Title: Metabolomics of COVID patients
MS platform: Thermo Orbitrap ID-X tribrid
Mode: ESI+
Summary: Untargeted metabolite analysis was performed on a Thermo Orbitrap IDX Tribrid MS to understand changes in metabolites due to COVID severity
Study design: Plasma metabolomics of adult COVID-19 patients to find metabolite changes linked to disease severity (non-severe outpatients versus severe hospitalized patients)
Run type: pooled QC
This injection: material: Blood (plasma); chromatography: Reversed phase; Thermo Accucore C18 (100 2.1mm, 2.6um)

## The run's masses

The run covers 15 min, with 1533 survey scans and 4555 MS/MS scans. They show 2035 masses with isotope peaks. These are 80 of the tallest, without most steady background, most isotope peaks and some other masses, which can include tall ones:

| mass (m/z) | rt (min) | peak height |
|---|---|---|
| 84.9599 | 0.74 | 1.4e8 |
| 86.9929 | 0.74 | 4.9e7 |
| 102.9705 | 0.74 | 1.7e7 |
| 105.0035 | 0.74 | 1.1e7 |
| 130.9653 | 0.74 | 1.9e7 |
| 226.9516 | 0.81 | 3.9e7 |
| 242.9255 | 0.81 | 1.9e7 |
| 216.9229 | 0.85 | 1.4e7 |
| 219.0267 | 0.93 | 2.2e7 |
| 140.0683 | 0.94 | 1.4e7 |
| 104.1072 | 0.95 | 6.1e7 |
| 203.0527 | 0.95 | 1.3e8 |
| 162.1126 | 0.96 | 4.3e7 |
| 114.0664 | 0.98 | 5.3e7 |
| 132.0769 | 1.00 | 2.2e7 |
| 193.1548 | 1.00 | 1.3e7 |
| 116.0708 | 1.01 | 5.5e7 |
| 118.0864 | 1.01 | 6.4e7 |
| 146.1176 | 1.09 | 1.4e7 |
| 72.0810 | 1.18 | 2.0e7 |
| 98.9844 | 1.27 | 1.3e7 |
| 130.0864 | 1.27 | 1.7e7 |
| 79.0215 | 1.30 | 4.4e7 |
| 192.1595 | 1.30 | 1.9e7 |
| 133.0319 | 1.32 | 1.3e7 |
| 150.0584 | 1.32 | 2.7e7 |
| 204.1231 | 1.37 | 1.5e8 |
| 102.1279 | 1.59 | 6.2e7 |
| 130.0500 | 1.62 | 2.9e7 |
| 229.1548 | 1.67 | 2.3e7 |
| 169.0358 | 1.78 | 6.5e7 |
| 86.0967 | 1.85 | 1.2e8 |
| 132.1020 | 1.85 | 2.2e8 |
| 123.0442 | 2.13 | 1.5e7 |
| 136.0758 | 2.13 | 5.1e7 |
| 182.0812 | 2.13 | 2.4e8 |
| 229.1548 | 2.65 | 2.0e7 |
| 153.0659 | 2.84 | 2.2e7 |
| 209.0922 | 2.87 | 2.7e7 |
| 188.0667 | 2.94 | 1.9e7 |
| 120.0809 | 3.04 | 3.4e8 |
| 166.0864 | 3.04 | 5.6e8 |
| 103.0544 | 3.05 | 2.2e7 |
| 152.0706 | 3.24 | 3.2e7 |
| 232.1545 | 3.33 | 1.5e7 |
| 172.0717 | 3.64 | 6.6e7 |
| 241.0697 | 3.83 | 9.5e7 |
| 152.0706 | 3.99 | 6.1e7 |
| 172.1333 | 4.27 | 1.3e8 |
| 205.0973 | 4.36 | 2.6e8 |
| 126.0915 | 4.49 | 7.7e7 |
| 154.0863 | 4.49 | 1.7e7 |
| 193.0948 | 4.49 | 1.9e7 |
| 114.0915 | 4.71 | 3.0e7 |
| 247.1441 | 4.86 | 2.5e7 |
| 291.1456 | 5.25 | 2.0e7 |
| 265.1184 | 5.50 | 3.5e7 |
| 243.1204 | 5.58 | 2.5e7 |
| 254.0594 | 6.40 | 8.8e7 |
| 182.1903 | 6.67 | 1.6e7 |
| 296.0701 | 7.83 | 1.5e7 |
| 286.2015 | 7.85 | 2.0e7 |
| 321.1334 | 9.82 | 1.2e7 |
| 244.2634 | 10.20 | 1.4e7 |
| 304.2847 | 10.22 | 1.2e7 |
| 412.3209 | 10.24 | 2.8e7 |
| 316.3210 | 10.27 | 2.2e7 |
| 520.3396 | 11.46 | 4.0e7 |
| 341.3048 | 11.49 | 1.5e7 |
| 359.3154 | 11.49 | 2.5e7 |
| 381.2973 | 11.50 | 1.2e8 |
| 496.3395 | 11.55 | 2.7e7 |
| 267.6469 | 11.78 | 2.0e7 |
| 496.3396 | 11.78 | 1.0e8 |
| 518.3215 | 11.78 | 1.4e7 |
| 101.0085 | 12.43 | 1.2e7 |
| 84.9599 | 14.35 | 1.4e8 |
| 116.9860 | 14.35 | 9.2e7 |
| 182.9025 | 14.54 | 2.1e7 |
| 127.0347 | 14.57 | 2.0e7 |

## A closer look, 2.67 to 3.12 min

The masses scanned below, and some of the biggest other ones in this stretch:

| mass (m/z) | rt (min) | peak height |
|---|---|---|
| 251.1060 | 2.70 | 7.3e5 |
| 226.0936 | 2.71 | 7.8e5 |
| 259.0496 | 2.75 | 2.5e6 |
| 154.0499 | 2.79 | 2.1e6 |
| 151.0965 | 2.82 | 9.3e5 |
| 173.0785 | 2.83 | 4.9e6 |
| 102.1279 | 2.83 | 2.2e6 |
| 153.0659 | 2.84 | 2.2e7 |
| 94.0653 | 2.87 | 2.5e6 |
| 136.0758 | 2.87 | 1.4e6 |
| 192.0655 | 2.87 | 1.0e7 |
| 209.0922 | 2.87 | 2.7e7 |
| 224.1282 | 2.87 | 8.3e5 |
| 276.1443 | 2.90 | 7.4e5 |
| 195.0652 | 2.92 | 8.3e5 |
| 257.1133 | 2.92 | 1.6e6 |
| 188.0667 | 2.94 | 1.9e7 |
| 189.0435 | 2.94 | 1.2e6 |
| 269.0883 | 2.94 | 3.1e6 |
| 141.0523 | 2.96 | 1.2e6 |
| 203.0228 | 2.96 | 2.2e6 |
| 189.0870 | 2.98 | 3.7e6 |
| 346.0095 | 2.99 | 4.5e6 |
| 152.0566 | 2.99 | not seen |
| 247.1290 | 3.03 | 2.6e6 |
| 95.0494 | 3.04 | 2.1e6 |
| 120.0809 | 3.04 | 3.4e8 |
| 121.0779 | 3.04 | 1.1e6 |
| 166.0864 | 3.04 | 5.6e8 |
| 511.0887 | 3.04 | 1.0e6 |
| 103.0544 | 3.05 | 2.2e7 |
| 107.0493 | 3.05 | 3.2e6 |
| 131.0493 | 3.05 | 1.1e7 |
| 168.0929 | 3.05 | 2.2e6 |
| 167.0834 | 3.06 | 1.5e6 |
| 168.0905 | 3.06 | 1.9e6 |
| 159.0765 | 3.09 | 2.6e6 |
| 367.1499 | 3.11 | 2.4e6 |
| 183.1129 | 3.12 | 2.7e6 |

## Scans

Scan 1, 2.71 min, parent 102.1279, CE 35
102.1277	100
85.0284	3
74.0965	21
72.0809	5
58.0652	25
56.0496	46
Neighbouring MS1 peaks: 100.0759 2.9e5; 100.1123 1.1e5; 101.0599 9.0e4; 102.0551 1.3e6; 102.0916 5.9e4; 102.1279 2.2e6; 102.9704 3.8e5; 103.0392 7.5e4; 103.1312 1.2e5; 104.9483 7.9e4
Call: Ion formula C6H16N+; adduct and structure open. Confidence 1.00. Class: Organonitrogen compounds.
Peak assignments: 58.0652 = C3H8N+ (C3H8 lost) | 72.0809 = C4H10N+ (C2H6 lost) | 74.0965 = C4H12N+ (C2H4 lost) | 102.1277 = C6H16N+ (precursor)

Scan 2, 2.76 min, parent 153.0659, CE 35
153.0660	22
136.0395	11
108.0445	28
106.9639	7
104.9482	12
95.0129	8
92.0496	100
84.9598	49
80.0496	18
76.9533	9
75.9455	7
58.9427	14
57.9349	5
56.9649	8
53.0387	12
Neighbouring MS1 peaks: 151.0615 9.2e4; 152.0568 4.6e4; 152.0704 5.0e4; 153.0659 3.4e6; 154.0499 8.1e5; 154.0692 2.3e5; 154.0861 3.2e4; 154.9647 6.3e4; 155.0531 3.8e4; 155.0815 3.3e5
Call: Likely N1-Methyl-4-pyridone-3-carboxamide, Cn1ccc(=O)c(C(N)=O)c1 (C7H8N2O2, [M+H]+). Confidence 0.83. Class: Pyridines and derivatives.
Peak assignments: 53.0387 = C4H5+ (C3H4N2O2 lost) | 80.0496 = C5H6N+ (C2H3NO2 lost) | 92.0496 = C6H6N+ (CH3NO2 lost) | 95.0129 = C5H3O2+ (C2H6N2 lost) | 108.0445 = C6H6NO+ (CH3NO lost) | 136.0395 = C7H6NO2+ (NH3 lost) | 153.0660 = C7H9N2O2+ (precursor)
Chance of each structure for C7H8N2O2 [M+H]+: N1-Methyl-4-pyridone-3-carboxamide, Cn1ccc(=O)c(C(N)=O)c1: 0.83 | 6-methyl-4-oxo-1H-pyridine-3-carboxamide, Cc1cc(=O)c(C(N)=O)c[nH]1: 0.07 | other: 0.10

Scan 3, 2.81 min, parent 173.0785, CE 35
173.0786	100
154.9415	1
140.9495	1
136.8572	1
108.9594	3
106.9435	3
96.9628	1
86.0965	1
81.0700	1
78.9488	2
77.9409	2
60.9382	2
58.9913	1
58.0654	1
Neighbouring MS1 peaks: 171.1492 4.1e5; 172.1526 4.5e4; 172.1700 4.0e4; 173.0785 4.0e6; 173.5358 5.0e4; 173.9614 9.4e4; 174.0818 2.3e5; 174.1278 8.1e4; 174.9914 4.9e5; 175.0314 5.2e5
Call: No annotation.

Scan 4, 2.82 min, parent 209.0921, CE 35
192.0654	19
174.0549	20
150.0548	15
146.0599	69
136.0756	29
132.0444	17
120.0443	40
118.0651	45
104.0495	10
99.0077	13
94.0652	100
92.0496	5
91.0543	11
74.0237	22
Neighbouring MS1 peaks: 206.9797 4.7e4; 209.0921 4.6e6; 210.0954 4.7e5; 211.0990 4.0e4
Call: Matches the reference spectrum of Kynurenine. Formula C10H12N2O3, ion [M+H]+, structure Nc1ccccc1C(=O)CC(N)C(=O)O. Compound class: Organic oxygen compounds > Organooxygen compounds.
Peak assignments: 74.0237 = C2H4NO2+ (C8H9NO lost) | 94.0652 = C6H8N+ (*c1ccccc1N) | 99.0077 = C4H3O3+ (C6H10N2 lost) | 104.0495 = C7H6N+ (C3H7NO3 lost) | 118.0651 = C8H8N+ (C2H5NO3 lost) | 120.0443 = C7H6NO+ (*C(=O)c1ccccc1N) | 132.0444 = C8H6NO+ (C2H7NO2 lost) | 136.0756 = C8H10NO+ (*CC(=O)c1ccccc1N) | 146.0599 = C9H8NO+ (CH5NO2 lost) | 150.0548 = C8H8NO2+ (C2H5NO lost) | 174.0549 = C10H8NO2+ (H2O + NH3 lost) | 192.0654 = C10H10NO3+ (NH3 lost)

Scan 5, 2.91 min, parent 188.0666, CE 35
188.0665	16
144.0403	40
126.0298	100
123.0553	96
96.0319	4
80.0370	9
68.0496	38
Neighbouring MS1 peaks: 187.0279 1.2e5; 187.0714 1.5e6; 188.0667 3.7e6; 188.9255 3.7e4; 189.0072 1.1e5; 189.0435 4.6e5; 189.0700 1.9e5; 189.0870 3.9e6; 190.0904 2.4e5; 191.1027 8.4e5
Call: Likely Hydroxymetronidazole, O=[N+]([O-])c1cnc(CO)n1CCO (C6H9N3O4, [M+H]+). Confidence 0.81. Class: Azoles.
Peak assignments: 68.0496 = C4H6N+ (C2H4N2O4 lost) | 126.0298 = C4H4N3O2+ (C2H6O2 lost) | 144.0403 = C4H6N3O3+ (C2H4O lost) | 188.0665 = C6H10N3O4+ (precursor)
Chance of each structure for C6H9N3O4 [M+H]+: Hydroxymetronidazole, O=[N+]([O-])c1cnc(CO)n1CCO: 0.81 | other: 0.19

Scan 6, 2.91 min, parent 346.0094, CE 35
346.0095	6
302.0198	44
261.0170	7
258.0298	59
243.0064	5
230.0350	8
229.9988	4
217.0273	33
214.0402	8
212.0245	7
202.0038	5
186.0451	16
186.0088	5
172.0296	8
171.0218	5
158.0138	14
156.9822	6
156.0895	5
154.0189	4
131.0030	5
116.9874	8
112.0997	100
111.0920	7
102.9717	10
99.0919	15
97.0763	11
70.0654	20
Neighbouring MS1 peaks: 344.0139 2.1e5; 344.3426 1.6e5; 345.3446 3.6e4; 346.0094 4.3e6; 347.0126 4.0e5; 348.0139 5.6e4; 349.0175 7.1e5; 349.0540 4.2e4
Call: Precursor loses CO2 to 302.0198. Fragments with one fitting formula: 111.0920 C6H11N2+, 99.0919 C5H11N2+, 97.0763 C5H9N2+, 70.0654 C4H8N+. Often a marker: 70.0654 (proline immonium); isomers are possible.

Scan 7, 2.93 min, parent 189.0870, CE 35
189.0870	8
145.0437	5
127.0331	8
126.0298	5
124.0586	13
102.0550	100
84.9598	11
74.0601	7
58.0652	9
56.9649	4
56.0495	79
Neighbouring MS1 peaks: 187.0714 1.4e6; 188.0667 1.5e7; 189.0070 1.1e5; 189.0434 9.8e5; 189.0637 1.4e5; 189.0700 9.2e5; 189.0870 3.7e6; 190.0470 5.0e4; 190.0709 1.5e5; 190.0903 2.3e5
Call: Ion C7H13N2O4+, likely [M+H]+ of C7H12N2O4; structure open. Confidence 0.84. Class: Carboxylic acids and derivatives.
Peak assignments: 56.0495 = C3H6N+ (C4H7NO4 lost) | 58.0652 = C3H8N+ (C4H5NO4 lost) | 74.0601 = C3H8NO+ (C4H5NO3 lost) | 102.0550 = C4H8NO2+ (C3H5NO2 lost) | 189.0870 = C7H13N2O4+ (precursor)
Chance of each structure for C7H12N2O4 [M+H]+: 2-[3-(carboxymethyl)imidazolidin-1-yl]acetic acid, O=C(O)CN1CCN(CC(=O)O)C1: 0.36 | other: 0.64

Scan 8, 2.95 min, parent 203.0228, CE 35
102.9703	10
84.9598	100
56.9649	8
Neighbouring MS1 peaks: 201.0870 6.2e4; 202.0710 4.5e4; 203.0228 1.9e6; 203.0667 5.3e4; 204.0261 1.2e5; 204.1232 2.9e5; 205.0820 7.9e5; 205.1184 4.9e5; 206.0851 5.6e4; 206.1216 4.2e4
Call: Probably not a sample metabolite as such: calcium adduct ion, CaC6H11O5+. Confidence 0.57.

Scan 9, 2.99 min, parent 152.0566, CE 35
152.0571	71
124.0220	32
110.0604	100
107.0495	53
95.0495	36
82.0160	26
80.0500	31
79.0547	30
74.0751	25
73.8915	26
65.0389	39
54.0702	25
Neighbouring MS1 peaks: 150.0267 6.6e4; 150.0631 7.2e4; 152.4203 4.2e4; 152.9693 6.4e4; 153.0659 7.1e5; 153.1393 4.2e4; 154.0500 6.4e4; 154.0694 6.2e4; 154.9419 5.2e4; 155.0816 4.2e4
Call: Fragments with one fitting formula: 110.0604 C6H8NO+, 107.0495 C7H7O+, 95.0495 C6H7O+, 80.0500 C5H6N+, 79.0547 C6H7+.

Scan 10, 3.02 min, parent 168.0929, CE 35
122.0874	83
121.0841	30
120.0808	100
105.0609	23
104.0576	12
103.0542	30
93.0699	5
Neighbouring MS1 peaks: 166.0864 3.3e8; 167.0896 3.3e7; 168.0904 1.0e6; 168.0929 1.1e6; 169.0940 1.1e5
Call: Ion formula C9H12NO2+; adduct and structure open. What was isolated is the M+2 isotope of that ion. The spectrum may be mixed.

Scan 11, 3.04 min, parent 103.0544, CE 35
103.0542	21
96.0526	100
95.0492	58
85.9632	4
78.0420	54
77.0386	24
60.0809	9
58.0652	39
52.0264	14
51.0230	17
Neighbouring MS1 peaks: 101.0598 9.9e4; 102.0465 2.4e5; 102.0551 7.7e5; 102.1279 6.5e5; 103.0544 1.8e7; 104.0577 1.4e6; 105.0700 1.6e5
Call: Ion formula C8H7+; adduct and structure open. Possibly formed in the source. Much of the strong signal is not assigned to this ion.

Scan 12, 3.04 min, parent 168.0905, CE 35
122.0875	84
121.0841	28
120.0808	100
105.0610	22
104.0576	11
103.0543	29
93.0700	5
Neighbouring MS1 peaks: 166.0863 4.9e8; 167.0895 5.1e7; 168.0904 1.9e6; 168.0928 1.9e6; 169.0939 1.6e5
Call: Fragments with one fitting formula: 120.0808 C8H10N+, 103.0543 C8H7+, 93.0700 C7H9+. Often a marker: 120.0808 (phenylalanine immonium); isomers are possible. The spectrum may be mixed.

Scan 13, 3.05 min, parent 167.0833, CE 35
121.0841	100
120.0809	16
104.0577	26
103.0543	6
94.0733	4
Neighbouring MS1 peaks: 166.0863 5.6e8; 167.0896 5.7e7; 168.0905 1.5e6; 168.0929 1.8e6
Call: Fragments with one fitting formula: 120.0809 C8H10N+, 103.0543 C8H7+. Often a marker: 120.0809 (phenylalanine immonium); isomers are possible. The spectrum may be mixed.

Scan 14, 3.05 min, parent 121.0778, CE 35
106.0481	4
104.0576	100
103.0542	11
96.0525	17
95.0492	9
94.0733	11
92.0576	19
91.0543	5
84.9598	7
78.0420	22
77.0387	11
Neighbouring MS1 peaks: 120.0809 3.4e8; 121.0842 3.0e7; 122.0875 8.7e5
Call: Fragments with one fitting formula: 91.0543 C7H7+, 77.0387 C6H5+. The spectrum may be mixed.

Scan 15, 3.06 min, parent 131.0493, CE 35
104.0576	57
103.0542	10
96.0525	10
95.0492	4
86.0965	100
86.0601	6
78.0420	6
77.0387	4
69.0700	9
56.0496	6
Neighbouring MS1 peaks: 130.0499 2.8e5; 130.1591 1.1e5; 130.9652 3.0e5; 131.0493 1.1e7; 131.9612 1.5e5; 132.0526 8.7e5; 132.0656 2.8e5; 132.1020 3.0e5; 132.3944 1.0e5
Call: Fragments with one fitting formula: 103.0542 C8H7+, 69.0700 C5H9+, 56.0496 C3H6N+.

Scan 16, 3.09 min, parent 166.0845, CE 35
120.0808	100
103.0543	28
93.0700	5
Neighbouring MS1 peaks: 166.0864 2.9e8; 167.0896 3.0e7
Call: Fragments with one fitting formula: 120.0808 C8H10N+, 103.0543 C8H7+. Often a marker: 120.0808 (phenylalanine immonium); isomers are possible.

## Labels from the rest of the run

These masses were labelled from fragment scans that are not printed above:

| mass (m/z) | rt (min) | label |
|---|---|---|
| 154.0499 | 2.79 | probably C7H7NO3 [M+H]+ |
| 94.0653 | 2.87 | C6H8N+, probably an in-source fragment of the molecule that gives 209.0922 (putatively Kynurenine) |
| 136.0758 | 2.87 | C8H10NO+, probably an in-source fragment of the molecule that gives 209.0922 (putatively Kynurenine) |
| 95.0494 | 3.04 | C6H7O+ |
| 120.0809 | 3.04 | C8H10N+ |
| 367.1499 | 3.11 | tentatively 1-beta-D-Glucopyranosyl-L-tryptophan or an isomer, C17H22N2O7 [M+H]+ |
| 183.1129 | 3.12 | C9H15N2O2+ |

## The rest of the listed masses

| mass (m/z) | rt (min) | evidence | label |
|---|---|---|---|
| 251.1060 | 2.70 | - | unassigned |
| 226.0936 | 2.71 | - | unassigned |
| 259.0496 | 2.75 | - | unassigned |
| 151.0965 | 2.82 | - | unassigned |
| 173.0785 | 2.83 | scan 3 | unassigned |
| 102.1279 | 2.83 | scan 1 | C6H16N+ |
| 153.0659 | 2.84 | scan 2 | likely N1-Methyl-4-pyridone-3-carboxamide, C7H8N2O2 [M+H]+ |
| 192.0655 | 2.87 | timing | probably [M+H-NH3]+ of the molecule that gives 209.0922 (putatively Kynurenine) |
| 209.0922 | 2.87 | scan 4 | putatively Kynurenine, C10H12N2O3 [M+H]+ |
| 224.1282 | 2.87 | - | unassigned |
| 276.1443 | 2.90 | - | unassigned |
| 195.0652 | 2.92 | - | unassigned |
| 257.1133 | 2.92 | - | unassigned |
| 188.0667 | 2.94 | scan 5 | likely Hydroxymetronidazole, C6H9N3O4 [M+H]+ |
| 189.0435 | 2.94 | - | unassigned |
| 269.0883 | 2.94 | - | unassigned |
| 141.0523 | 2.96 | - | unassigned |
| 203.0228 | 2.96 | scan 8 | probably a calcium adduct ion |
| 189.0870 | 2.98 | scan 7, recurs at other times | probably C7H12N2O4 [M+H]+ (perhaps background, or a peak's tail) |
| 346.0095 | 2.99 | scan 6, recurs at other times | unassigned (perhaps background, or a peak's tail) |
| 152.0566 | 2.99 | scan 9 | unassigned |
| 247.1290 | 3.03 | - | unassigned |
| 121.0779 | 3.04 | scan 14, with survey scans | probably an isotope peak of 120.0809 |
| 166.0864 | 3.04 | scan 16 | unassigned |
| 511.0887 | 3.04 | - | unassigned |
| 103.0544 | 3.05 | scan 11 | probably C8H7+ (the spectrum may be mixed) |
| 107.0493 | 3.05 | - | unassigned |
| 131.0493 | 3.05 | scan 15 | unassigned |
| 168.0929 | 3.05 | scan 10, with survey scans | probably an isotope peak of 166.0864 |
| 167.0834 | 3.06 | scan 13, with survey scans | probably an isotope peak of 166.0864 |
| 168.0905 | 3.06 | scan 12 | unassigned |
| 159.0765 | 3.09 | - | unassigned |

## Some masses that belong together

- At 2.87 min, 4 masses probably come from one molecule, putatively Kynurenine (C10H12N2O3): 209.0922 [M+H]+, 192.0655 [M+H-NH3]+, 94.0653 fragment and 136.0758 fragment.